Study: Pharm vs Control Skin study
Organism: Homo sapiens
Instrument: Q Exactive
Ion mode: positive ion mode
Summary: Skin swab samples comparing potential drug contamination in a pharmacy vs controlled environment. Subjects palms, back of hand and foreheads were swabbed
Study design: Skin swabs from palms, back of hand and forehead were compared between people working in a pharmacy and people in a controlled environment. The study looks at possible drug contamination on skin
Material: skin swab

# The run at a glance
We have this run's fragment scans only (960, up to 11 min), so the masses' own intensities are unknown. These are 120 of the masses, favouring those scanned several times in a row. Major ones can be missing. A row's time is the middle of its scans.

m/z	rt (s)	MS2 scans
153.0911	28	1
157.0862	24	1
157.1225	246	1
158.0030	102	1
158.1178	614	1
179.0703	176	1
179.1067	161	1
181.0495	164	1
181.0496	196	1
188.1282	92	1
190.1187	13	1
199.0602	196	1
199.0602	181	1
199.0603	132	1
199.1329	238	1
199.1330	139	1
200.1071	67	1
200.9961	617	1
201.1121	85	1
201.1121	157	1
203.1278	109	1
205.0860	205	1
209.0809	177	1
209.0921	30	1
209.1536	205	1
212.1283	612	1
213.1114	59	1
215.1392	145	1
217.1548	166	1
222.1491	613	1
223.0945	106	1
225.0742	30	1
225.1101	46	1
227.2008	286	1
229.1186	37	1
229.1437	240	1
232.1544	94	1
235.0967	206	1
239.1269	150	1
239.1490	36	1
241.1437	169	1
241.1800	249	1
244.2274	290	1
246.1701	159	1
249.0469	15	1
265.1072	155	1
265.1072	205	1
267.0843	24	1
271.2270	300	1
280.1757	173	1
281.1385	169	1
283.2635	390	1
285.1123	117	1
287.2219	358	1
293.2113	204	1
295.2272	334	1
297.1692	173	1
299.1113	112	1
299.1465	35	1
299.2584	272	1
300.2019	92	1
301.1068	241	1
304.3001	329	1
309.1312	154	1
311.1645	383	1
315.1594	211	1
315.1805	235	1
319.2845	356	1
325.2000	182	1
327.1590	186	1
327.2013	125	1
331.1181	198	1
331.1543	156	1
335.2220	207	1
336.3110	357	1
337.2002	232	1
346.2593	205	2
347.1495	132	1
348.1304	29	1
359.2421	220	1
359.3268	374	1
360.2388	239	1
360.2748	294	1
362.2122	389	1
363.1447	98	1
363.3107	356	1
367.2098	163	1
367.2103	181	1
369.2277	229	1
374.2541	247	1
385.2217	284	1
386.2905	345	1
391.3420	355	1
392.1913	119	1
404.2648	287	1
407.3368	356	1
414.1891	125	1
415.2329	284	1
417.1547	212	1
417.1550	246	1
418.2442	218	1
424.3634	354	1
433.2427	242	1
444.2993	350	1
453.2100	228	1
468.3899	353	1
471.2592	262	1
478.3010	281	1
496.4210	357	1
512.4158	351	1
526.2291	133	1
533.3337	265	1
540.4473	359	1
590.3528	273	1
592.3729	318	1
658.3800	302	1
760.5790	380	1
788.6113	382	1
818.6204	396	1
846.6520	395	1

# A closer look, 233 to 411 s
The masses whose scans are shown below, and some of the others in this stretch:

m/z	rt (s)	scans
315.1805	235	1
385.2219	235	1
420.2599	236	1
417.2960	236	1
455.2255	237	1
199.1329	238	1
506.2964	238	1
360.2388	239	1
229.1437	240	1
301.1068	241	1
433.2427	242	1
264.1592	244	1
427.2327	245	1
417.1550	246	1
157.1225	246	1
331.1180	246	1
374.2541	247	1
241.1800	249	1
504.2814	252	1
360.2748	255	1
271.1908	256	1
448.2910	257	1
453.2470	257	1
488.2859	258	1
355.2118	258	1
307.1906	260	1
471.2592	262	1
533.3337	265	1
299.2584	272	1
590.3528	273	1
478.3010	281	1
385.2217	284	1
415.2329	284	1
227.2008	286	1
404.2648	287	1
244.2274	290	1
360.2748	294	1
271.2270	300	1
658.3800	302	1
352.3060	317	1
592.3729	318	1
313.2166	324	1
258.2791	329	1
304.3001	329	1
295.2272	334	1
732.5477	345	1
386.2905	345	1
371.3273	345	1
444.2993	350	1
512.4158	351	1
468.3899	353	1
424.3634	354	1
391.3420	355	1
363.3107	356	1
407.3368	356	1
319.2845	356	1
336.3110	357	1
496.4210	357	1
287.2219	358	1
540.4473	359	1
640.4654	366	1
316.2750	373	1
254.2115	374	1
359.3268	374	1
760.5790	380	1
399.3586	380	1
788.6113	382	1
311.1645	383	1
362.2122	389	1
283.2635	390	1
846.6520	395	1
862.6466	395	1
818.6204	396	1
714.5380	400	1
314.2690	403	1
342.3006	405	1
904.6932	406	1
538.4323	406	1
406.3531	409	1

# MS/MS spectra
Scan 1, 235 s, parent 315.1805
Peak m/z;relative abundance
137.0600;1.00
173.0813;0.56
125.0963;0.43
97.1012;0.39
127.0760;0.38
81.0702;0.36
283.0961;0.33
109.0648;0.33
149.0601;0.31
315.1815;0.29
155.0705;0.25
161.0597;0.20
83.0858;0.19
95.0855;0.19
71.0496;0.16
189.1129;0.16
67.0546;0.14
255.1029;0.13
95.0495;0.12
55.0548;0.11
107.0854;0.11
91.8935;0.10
Ion formula probably C16H27O6+. (p = 0.77).
Annotated peaks:
55.0548 C4H7+
67.0546 C5H7+
71.0496 C4H7O+
81.0702 C6H9+
83.0858 C6H11+
95.0495 C6H7O+
95.0855 C7H11+
97.1012 C7H13+
107.0854 C8H11+
109.0648 C7H9O+
125.0963 C8H13O+ loss of C8H14O5
127.0760 C7H11O2+ loss of C9H16O4
137.0600 C8H9O2+ loss of C8H18O4
149.0601 C9H9O2+
155.0705 C8H11O3+ loss of C8H16O3
161.0597 C10H9O2+
173.0813 C8H13O4+ loss of C8H14O2
189.1129 C9H17O4+ loss of C7H10O2
315.1815 C16H27O6+ precursor

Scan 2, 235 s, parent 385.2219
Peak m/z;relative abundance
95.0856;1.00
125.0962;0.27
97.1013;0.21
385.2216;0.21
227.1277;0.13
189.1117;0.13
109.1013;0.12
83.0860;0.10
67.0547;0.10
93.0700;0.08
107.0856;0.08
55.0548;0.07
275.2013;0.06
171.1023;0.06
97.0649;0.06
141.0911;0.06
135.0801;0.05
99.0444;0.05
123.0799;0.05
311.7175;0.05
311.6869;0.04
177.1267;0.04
Ion C20H33O7+, likely [M+H]+ of C20H32O7; structure open. A better scan would help confirm this. (p = 0.71).
Annotated peaks:
55.0548 C4H7+
67.0547 C5H7+
83.0860 C6H11+
93.0700 C7H9+
95.0856 C7H11+
97.0649 C6H9O+
97.1013 C7H13+
99.0444 C5H7O2+
107.0856 C8H11+
109.1013 C8H13+
123.0799 C8H11O+
125.0962 C8H13O+
135.0801 C9H11O+
141.0911 C8H13O2+
171.1023 C9H15O3+
177.1267 C12H17O+
189.1117 C9H17O4+ loss of C11H16O3
227.1277 C12H19O4+ loss of C8H14O3
275.2013 C18H27O2+ loss of C2H6O5
385.2216 C20H33O7+ precursor

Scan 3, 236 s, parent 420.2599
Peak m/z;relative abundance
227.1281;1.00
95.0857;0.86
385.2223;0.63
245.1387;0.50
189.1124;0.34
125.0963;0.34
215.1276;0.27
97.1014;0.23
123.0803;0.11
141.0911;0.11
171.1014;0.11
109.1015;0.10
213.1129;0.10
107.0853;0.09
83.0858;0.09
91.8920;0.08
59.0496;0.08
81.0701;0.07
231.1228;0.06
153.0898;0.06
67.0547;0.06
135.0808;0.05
Ion formula probably C20H38NO8+.
Annotated peaks:
59.0496 C3H7O+
67.0547 C5H7+
81.0701 C6H9+
83.0858 C6H11+
95.0857 C7H11+
97.1014 C7H13+
107.0853 C8H11+
109.1015 C8H13+
123.0803 C8H11O+
125.0963 C8H13O+
135.0808 C9H11O+
141.0911 C8H13O2+
171.1014 C9H15O3+
189.1124 C9H17O4+
213.1129 C11H17O4+
215.1276 C11H19O4+
227.1281 C12H19O4+ loss of C8H19NO4
231.1228 C11H19O5+ loss of C9H19NO3
245.1387 C12H21O5+ loss of C8H17NO3
385.2223 C20H33O7+ loss of H2O + NH3

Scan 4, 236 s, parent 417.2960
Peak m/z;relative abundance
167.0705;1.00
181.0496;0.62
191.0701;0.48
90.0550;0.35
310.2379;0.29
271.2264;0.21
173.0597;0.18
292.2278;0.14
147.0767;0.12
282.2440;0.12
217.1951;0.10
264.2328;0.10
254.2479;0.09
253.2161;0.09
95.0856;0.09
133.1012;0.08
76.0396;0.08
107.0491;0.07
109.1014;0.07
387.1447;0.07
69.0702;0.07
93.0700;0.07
Low-mass fragments fit 167.0705 C9H11O3+, 147.0767 C5H11N2O3+, 133.1012 C10H13+, 109.1014 C8H13+, 107.0491 C7H7O+, 95.0856 C7H11+, 93.0700 C7H9+, 90.0550 C3H8NO2+, 76.0396 C2H6NO2+, 69.0702 C5H9+. Formula: undetermined. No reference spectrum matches.

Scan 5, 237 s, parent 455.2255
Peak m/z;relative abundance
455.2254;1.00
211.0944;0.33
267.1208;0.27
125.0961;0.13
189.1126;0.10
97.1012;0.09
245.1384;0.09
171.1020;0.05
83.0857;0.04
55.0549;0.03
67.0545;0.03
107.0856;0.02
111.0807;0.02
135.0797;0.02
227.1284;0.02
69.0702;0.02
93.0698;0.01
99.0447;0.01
Ion formula probably C21H36NaO9+.
Annotated peaks:
55.0549 C4H7+
67.0545 C5H7+
69.0702 C5H9+
83.0857 C6H11+
93.0698 C7H9+
97.1012 C7H13+
99.0447 C5H7O2+
107.0856 C8H11+
111.0807 C7H11O+
125.0961 C8H13O+
135.0797 C9H11O+
171.1020 C9H15O3+
189.1126 C9H17O4+
211.0944 C9H16NaO4+
227.1284 C12H19O4+
245.1384 C12H21O5+
267.1208 C12H20NaO5+ loss of C9H16O4
455.2254 C21H36NaO9+ precursor

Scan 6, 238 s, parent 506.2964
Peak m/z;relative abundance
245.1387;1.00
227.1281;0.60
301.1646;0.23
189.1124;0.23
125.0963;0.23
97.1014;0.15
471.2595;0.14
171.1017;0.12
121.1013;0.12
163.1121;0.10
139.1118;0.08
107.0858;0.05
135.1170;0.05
Ion formula probably C24H44NO10+. (p = 0.88).
Annotated peaks:
97.1014 C7H13+
107.0858 C8H11+
121.1013 C9H13+
125.0963 C8H13O+
135.1170 C10H15+
139.1118 C9H15O+
163.1121 C11H15O+
171.1017 C9H15O3+
189.1124 C9H17O4+
227.1281 C12H19O4+
245.1387 C12H21O5+
301.1646 C15H25O6+
471.2595 C24H39O9+ loss of H2O + NH3

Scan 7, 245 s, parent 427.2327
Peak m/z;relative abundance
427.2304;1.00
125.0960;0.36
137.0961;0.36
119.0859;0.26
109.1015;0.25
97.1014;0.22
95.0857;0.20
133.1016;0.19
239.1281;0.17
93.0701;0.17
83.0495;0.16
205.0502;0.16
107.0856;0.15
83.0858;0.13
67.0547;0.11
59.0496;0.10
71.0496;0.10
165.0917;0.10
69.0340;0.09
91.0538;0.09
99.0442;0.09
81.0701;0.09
Candidate ion formulas, none certain: C22H35O8+ 0.85. If right, neutral C22H34O8, [M+H]+. If C22H35O8+: fragment formulas: 239.1281 C13H19O4+, 205.0502 C11H9O4+, 165.0917 C10H13O2+, 137.0961 C9H13O+, 133.1016 C10H13+, 125.0960 C8H13O+, 119.0859 C9H11+, 109.1015 C8H13+, 107.0856 C8H11+, 99.0442 C5H7O2+, 97.1014 C7H13+, 95.0857 C7H11+, 93.0701 C7H9+, 91.0538 C7H7+, 83.0858 C6H11+, 83.0495 C5H7O+, 81.0701 C6H9+, 71.0496 C4H7O+, 69.0340 C4H5O+, 67.0547 C5H7+, 59.0496 C3H7O+. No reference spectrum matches.

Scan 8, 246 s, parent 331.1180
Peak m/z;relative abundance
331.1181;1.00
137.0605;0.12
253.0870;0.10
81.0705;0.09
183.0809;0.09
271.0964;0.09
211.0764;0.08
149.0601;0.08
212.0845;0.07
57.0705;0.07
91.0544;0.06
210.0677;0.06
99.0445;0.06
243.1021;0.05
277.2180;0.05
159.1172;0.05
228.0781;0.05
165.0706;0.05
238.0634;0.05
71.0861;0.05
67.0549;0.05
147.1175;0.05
Ion formula probably C18H19O6+. (p = 0.86).
Annotated peaks:
57.0705 C4H9+
67.0549 C5H7+
71.0861 C5H11+
81.0705 C6H9+
91.0544 C7H7+
99.0445 C5H7O2+
137.0605 C8H9O2+ loss of C10H10O4
147.1175 C11H15+ loss of C7H4O6
149.0601 C9H9O2+ loss of C9H10O4
159.1172 C12H15+ loss of C6H4O6
165.0706 C13H9+ loss of C5H10O6
183.0809 C13H11O+ loss of C5H8O5
210.0677 C14H10O2+•
211.0764 C14H11O2+ loss of C4H8O4
228.0781 C14H12O3+•
238.0634 C15H10O3+•
243.1021 C15H15O3+ loss of C3H4O3
253.0870 C16H13O3+ loss of C2H6O3
271.0964 C16H15O4+ loss of C2H4O2
331.1181 C18H19O6+ precursor

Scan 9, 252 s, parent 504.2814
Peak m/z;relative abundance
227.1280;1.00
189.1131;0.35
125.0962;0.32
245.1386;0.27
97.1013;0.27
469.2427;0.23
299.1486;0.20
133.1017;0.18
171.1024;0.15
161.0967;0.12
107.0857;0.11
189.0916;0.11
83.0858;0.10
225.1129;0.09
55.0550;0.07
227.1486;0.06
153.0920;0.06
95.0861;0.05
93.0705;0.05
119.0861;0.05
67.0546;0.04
Ion formula probably C24H42NO10+.
Annotated peaks:
55.0550 C4H7+
67.0546 C5H7+
83.0858 C6H11+
93.0705 C7H9+
95.0861 C7H11+
97.1013 C7H13+
107.0857 C8H11+
119.0861 C9H11+
125.0962 C8H13O+
133.1017 C10H13+
153.0920 C9H13O2+
161.0967 C11H13O+
171.1024 C9H15O3+
189.0916 C12H13O2+
189.1131 C9H17O4+
225.1129 C12H17O4+
227.1280 C12H19O4+
245.1386 C12H21O5+
299.1486 C15H23O6+
469.2427 C24H37O9+ loss of H2O + NH3

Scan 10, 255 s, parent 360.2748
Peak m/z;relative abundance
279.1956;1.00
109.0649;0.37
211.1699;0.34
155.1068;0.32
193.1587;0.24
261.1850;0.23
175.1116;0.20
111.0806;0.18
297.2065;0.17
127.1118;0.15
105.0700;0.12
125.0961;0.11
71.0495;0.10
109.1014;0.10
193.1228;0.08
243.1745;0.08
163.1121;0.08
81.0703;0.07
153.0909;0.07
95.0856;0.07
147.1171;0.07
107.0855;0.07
Ion formula C19H38NO5+; adduct and structure open. A better scan would help confirm this. (p = 0.94).
Annotated peaks:
71.0495 C4H7O+
81.0703 C6H9+
95.0856 C7H11+
105.0700 C8H9+
107.0855 C8H11+
109.0649 C7H9O+
109.1014 C8H13+
111.0806 C7H11O+
125.0961 C8H13O+
127.1118 C8H15O+
147.1171 C11H15+
153.0909 C9H13O2+
155.1068 C9H15O2+
163.1121 C11H15O+
175.1116 C12H15O+
193.1228 C12H17O2+
193.1587 C13H21O+
211.1699 C13H23O2+ loss of C6H15NO3
243.1745 C17H23O+
261.1850 C17H25O2+
279.1956 C17H27O3+
297.2065 C17H29O4+

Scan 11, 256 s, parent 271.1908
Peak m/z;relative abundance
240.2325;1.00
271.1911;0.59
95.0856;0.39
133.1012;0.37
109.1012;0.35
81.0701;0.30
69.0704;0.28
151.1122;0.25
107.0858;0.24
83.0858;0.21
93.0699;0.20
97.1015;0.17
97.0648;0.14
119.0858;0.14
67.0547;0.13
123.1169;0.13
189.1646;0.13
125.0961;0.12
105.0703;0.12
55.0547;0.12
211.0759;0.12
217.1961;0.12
Ion formula C15H27O4+; adduct and structure open. (p = 0.97).
Annotated peaks:
55.0547 C4H7+
67.0547 C5H7+
69.0704 C5H9+
81.0701 C6H9+ loss of C9H18O4
83.0858 C6H11+ loss of C9H16O4
93.0699 C7H9+ loss of C8H18O4
95.0856 C7H11+ loss of C8H16O4
97.0648 C6H9O+ loss of C9H18O3
97.1015 C7H13+ loss of C8H14O4
105.0703 C8H9+
107.0858 C8H11+ loss of C7H16O4
109.1012 C8H13+ loss of C7H14O4
119.0858 C9H11+
123.1169 C9H15+ loss of C6H12O4
125.0961 C8H13O+ loss of C7H14O3
133.1012 C10H13+
151.1122 C10H15O+ loss of C5H12O3
189.1646 C14H21+
271.1911 C15H27O4+ precursor

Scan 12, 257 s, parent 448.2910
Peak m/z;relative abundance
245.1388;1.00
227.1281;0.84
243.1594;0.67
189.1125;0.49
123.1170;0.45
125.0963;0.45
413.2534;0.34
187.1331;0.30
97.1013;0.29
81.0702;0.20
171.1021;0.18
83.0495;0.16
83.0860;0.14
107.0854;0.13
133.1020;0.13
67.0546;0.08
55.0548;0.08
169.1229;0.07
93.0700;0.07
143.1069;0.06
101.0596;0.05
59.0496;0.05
Ion formula probably C22H42NO8+.
Annotated peaks:
55.0548 C4H7+
59.0496 C3H7O+
67.0546 C5H7+
81.0702 C6H9+
83.0495 C5H7O+
83.0860 C6H11+
93.0700 C7H9+
97.1013 C7H13+
101.0596 C5H9O2+
107.0854 C8H11+
123.1170 C9H15+
125.0963 C8H13O+
133.1020 C10H13+
143.1069 C8H15O2+
169.1229 C10H17O2+
171.1021 C9H15O3+
187.1331 C10H19O3+
189.1125 C9H17O4+
227.1281 C12H19O4+
243.1594 C13H23O4+
245.1388 C12H21O5+
413.2534 C22H37O7+ loss of H2O + NH3

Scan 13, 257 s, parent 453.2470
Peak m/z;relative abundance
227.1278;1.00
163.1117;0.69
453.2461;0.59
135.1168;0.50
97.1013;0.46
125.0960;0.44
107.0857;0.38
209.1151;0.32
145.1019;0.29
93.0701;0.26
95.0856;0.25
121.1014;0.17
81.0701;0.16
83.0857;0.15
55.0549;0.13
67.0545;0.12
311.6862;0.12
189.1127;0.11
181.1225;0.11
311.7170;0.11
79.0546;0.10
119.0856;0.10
The ion at 227.1278 would be the monomer if this is a proton-bound dimer. Low-mass fragments fit 163.1117 C11H15O+, 135.1168 C10H15+, 125.0960 C8H13O+, 121.1014 C9H13+, 119.0856 C9H11+, 107.0857 C8H11+, 97.1013 C7H13+, 95.0856 C7H11+, 93.0701 C7H9+, 83.0857 C6H11+, 81.0701 C6H9+, 79.0546 C6H7+, 67.0545 C5H7+. Candidate ion formulas, none certain: C22H38NaO8+ 0.09. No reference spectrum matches.

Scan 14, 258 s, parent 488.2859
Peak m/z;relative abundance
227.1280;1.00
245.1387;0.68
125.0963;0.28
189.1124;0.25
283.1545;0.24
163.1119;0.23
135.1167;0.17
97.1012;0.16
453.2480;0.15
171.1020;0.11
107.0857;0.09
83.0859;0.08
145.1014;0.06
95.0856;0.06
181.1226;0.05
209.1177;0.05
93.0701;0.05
Ion formula probably C24H42NO9+. Another ion of the same compound would help confirm this. (p = 0.70).
Annotated peaks:
83.0859 C6H11+
93.0701 C7H9+
95.0856 C7H11+
97.1012 C7H13+
107.0857 C8H11+
125.0963 C8H13O+
135.1167 C10H15+
145.1014 C11H13+
163.1119 C11H15O+
171.1020 C9H15O3+
181.1226 C11H17O2+
189.1124 C9H17O4+
209.1177 C12H17O3+
227.1280 C12H19O4+
245.1387 C12H21O5+
283.1545 C15H23O5+
453.2480 C24H37O8+ loss of H2O + NH3

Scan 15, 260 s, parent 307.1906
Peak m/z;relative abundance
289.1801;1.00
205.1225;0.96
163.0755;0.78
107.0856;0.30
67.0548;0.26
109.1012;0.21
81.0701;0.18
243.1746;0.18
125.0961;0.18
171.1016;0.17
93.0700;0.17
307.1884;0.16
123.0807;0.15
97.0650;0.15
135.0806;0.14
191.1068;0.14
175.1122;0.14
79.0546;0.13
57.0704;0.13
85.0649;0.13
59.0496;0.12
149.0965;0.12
A weak lead: FA 18:5;O2, C18H26O4, [M+H]+. (p = 0.67).
Annotated peaks:
57.0704 C4H9+
59.0496 C3H7O+
67.0548 C5H7+
79.0546 C6H7+
81.0701 C6H9+
85.0649 C5H9O+
93.0700 C7H9+
97.0650 C6H9O+
107.0856 C8H11+
109.1012 C8H13+ loss of C10H14O4
123.0807 C8H11O+ loss of C10H16O3
125.0961 C8H13O+ loss of C10H14O3
135.0806 C9H11O+ loss of C9H16O3
149.0965 C10H13O+ loss of C8H14O3
163.0755 C10H11O2+ loss of C8H16O2
171.1016 C9H15O3+ loss of C9H12O
175.1122 C12H15O+ loss of C6H12O3
191.1068 C12H15O2+ loss of C6H12O2
205.1225 C13H17O2+ loss of C5H10O2
243.1746 C17H23O+ loss of CH2O2 + H2O
289.1801 C18H25O3+ loss of H2O
307.1884 C18H27O4+ precursor

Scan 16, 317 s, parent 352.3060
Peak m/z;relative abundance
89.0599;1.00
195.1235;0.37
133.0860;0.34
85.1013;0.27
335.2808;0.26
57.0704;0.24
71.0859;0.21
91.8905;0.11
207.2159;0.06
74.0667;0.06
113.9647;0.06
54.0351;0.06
Tentatively 2-[2-[2-(2-decoxyethoxy)ethoxy]ethoxy]ethanol, CCCCCCCCCCOCCOCCOCCOCCO or a related isomer (C18H38O5, [M+NH4]+). (p = 0.60). Class: Organooxygen compounds.
Annotated peaks:
57.0704 C4H9+
71.0859 C5H11+
85.1013 C6H13+
195.1235 C8H19O5+ loss of C10H23N

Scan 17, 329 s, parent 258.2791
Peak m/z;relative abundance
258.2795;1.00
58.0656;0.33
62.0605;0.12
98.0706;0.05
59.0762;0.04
Ion C16H36NO+, likely [M+H]+ of C16H35NO; structure open. (p = 0.72).
Annotated peaks:
58.0656 C3H8N+
62.0605 C2H8NO+ loss of C14H28
258.2795 C16H36NO+ precursor

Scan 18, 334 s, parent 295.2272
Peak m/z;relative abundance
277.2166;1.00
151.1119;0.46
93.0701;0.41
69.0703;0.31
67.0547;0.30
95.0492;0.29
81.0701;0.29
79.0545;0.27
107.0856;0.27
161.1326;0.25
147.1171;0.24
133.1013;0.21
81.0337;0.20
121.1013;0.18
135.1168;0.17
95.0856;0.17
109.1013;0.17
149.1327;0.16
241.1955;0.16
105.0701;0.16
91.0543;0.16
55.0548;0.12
Ion C18H31O3+, likely [M+H]+ of C18H30O3; structure open. (p = 0.99).
Annotated peaks:
55.0548 C4H7+
67.0547 C5H7+
69.0703 C5H9+
79.0545 C6H7+
81.0337 C5H5O+
81.0701 C6H9+
91.0543 C7H7+
93.0701 C7H9+
95.0492 C6H7O+
95.0856 C7H11+
105.0701 C8H9+ loss of C10H22O3
107.0856 C8H11+ loss of C10H20O3
109.1013 C8H13+ loss of C10H18O3
121.1013 C9H13+ loss of C9H18O3
133.1013 C10H13+ loss of C8H18O3
135.1168 C10H15+ loss of C8H16O3
147.1171 C11H15+ loss of C7H16O3
149.1327 C11H17+ loss of C7H14O3
151.1119 C10H15O+ loss of C8H16O2
161.1326 C12H17+ loss of C6H14O3
241.1955 C18H25+ loss of 3 H2O
277.2166 C18H29O2+ loss of H2O

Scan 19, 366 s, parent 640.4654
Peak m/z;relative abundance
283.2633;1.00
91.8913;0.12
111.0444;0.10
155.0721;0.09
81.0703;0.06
Low-mass fragments fit 111.0444 C6H7O2+, 81.0703 C6H9+. Formula: undetermined. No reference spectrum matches.

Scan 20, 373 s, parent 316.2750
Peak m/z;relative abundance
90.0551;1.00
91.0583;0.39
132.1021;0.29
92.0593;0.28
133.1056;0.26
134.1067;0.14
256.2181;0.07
Low-mass fragments fit 90.0551 C3H8NO2+. Formula: undetermined. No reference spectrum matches.

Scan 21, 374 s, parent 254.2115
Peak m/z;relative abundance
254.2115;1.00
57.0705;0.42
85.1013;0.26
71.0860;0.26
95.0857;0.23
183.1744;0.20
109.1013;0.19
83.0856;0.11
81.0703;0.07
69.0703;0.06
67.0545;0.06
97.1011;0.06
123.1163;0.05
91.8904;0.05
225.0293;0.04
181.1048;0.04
Tentatively N-Dodecanoyl-N-methylglycine, CCCCCCCCCCCC(=O)N(C)CC(=O)O or a related isomer (C15H29NO3, [M+H-H2O]+). (p = 0.59).
Annotated peaks:
57.0705 C4H9+ loss of C11H19NO2
67.0545 C5H7+ loss of C10H21NO2
69.0703 C5H9+ loss of C10H19NO2
71.0860 C5H11+ loss of C10H17NO2
81.0703 C6H9+ loss of C9H19NO2
83.0856 C6H11+ loss of C9H17NO2
85.1013 C6H13+ loss of C9H15NO2
95.0857 C7H11+ loss of C8H17NO2
97.1011 C7H13+ loss of C8H15NO2
109.1013 C8H13+ loss of C7H15NO2
123.1163 C9H15+ loss of C6H13NO2
183.1744 C12H23O+ loss of C3H5NO
254.2115 C15H28NO2+ precursor

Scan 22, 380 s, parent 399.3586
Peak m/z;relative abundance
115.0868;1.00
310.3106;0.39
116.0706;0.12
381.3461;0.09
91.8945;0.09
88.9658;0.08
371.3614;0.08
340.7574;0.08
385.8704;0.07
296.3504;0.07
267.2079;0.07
Candidate ion formulas, none certain: C23H47N2O3+ 0.93. If right, neutral C23H46N2O3, [M+H]+. If C23H47N2O3+: assigned product ions: 310.3106 C20H40NO+, 116.0706 C5H10NO2+, 115.0868 C5H11N2O+. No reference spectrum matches.

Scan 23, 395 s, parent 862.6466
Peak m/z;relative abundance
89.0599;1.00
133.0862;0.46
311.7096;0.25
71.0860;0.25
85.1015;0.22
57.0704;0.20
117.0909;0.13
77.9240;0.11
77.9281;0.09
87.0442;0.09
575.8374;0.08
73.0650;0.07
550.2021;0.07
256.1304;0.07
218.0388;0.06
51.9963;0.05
Tentatively CCCCCCCCCCCCCCCOCCOCCOCCOCCOCCOCCOCCOCCOCCOCCOCCOCCOCCOCCO or a related isomer (C43H88O15, [M+NH4]+). (p = 0.51). Class: Organooxygen compounds.
Annotated peaks:
57.0704 C4H9+
71.0860 C5H11+
73.0650 C4H9O+
85.1015 C6H13+
87.0442 C4H7O2+
89.0599 C4H9O2+
117.0909 C6H13O2+
133.0862 C6H13O3+

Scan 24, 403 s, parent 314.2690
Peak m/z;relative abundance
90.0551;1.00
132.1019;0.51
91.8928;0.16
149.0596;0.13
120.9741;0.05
Tentatively 2-(pentadecanoylamino)propanoic acid, CCCCCCCCCCCCCCC(=O)NC(C)C(=O)O or a related isomer (C18H35NO3, [M+H]+). (p = 0.51). Class: Carboxylic acids and derivatives.
Annotated peaks:
90.0551 C3H8NO2+
132.1019 C6H14NO2+ loss of C12H22O

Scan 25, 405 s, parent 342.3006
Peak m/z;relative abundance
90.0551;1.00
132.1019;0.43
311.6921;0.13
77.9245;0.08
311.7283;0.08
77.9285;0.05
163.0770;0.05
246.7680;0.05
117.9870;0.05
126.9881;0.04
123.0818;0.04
Ion C20H40NO3+, likely [M+H]+ of C20H39NO3; structure open. (p = 0.91). Class: Carboxylic acids and derivatives. A better scan would help confirm this.
Annotated peaks:
90.0551 C3H8NO2+
132.1019 C6H14NO2+

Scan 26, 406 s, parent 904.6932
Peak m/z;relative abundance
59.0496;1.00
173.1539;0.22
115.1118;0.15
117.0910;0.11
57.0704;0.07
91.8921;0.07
Ion formula probably C46H98NO15+. (p = 0.59).
Annotated peaks:
57.0704 C4H9+
59.0496 C3H7O+
115.1118 C7H15O+
117.0910 C6H13O2+
173.1539 C10H21O2+

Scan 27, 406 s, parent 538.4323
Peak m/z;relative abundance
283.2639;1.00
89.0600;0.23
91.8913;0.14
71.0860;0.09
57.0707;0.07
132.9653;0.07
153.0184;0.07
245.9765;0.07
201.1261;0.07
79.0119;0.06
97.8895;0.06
Low-mass fragments fit 89.0600 C4H9O2+, 71.0860 C5H11+. Often a marker: 89.0600 (polyethylene glycol unit); isomers are possible. Candidate ion formulas, none certain: C28H60NO8+ 0.47. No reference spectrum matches.

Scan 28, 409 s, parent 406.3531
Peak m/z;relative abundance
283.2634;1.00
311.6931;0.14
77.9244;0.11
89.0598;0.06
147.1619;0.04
Ion formula probably C22H48NO5+. Some main peaks are unassigned, so the spectrum may be mixed.

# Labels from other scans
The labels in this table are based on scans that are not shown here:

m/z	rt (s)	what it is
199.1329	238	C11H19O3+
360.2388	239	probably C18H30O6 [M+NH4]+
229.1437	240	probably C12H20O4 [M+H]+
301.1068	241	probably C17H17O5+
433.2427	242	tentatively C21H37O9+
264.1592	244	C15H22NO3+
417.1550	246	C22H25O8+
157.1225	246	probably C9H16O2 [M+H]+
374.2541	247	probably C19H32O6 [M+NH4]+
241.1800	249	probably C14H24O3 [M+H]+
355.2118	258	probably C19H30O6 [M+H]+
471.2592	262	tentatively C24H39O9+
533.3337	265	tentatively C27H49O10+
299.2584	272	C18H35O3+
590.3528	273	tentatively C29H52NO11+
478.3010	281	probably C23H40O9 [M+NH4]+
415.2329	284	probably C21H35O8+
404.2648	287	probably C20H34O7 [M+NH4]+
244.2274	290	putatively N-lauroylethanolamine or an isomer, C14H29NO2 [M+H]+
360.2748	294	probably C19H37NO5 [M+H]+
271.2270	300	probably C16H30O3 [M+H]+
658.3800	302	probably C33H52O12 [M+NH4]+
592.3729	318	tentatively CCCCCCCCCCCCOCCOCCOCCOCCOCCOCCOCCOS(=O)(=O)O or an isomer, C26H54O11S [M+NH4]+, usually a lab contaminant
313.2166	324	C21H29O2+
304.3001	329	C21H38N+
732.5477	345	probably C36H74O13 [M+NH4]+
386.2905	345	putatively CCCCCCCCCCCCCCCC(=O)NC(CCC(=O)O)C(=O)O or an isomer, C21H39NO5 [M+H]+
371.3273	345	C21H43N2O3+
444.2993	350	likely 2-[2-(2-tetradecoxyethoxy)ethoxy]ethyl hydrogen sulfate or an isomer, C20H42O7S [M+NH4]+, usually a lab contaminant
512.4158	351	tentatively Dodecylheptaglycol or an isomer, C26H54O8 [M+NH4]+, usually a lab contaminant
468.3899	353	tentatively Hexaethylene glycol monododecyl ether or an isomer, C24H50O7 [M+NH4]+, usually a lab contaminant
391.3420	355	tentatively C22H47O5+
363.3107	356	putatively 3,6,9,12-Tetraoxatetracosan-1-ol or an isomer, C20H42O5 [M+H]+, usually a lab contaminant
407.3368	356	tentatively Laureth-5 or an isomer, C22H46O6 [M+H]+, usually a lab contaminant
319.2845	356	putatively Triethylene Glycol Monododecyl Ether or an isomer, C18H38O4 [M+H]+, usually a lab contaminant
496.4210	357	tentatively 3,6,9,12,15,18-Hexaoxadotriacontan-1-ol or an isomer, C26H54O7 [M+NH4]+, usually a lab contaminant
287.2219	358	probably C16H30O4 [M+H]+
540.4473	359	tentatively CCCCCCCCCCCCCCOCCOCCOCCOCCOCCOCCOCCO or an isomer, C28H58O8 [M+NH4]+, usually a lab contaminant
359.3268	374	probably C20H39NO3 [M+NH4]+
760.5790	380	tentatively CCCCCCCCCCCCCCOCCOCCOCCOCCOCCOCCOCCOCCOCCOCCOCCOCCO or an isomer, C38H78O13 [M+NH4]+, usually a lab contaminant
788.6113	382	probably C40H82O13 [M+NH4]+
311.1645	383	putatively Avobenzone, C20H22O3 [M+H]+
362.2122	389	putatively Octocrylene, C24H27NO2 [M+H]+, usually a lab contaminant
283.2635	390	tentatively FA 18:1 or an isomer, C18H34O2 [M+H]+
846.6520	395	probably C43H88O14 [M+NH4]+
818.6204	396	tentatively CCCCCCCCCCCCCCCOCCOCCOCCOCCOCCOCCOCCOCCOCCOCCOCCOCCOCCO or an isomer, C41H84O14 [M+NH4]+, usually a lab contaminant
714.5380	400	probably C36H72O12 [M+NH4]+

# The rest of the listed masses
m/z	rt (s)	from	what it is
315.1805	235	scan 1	tentatively C16H27O6+
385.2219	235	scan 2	probably C20H32O7 [M+H]+
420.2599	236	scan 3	tentatively C20H38NO8+
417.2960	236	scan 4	unlabelled
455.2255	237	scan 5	tentatively C21H36NaO9+
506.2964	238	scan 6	tentatively C24H44NO10+
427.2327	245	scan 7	unlabelled
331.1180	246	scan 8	tentatively C18H19O6+
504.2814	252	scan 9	tentatively C24H42NO10+
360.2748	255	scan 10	probably C19H38NO5+
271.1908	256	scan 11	C15H27O4+
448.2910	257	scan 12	tentatively C22H42NO8+
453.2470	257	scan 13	unlabelled
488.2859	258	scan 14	tentatively C24H42NO9+
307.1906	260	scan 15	tentatively FA 18:5;O2, C18H26O4 [M+H]+
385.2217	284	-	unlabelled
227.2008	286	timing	probably [M+H-NH3]+ of the molecule that gives 244.2274 (putatively N-lauroylethanolamine or an isomer)
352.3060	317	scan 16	tentatively 2-[2-[2-(2-decoxyethoxy)ethoxy]ethoxy]ethanol or an isomer, C18H38O5 [M+NH4]+, usually a lab contaminant
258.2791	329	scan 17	probably C16H35NO [M+H]+
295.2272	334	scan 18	probably C18H30O3 [M+H]+
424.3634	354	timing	probably [M+NH4]+ of the molecule that gives 407.3368 (tentatively Laureth-5 or an isomer), usually a lab contaminant
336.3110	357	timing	probably [M+NH4]+ of the molecule that gives 319.2845 (putatively Triethylene Glycol Monododecyl Ether or an isomer), usually a lab contaminant
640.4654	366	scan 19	unlabelled
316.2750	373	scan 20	unlabelled
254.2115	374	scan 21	tentatively N-Dodecanoyl-N-methylglycine or an isomer, C15H29NO3 [M+H-H2O]+, usually a lab contaminant
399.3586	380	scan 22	unlabelled
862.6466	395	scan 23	tentatively CCCCCCCCCCCCCCCOCCOCCOCCOCCOCCOCCOCCOCCOCCOCCOCCOCCOCCOCCO or an isomer, C43H88O15 [M+NH4]+, usually a lab contaminant
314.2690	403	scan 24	tentatively 2-(pentadecanoylamino)propanoic acid or an isomer, C18H35NO3 [M+H]+
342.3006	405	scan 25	probably C20H39NO3 [M+H]+
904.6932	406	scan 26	tentatively C46H98NO15+
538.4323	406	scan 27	unlabelled
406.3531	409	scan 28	tentatively C22H48NO5+ (the spectrum may be mixed)

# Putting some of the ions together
- At 290 s, 2 masses probably come from one molecule, putatively N-lauroylethanolamine or an isomer (C14H29NO2): 244.2274 [M+H]+ and 227.2008 [M+H-NH3]+.
- At 356 s, 2 masses probably come from one molecule, tentatively Laureth-5 or an isomer (C22H46O6), usually a lab contaminant: 407.3368 [M+H]+ and 424.3634 [M+NH4]+.
- At 356 s, 2 masses probably come from one molecule, putatively Triethylene Glycol Monododecyl Ether or an isomer (C18H38O4), usually a lab contaminant: 319.2845 [M+H]+ and 336.3110 [M+NH4]+.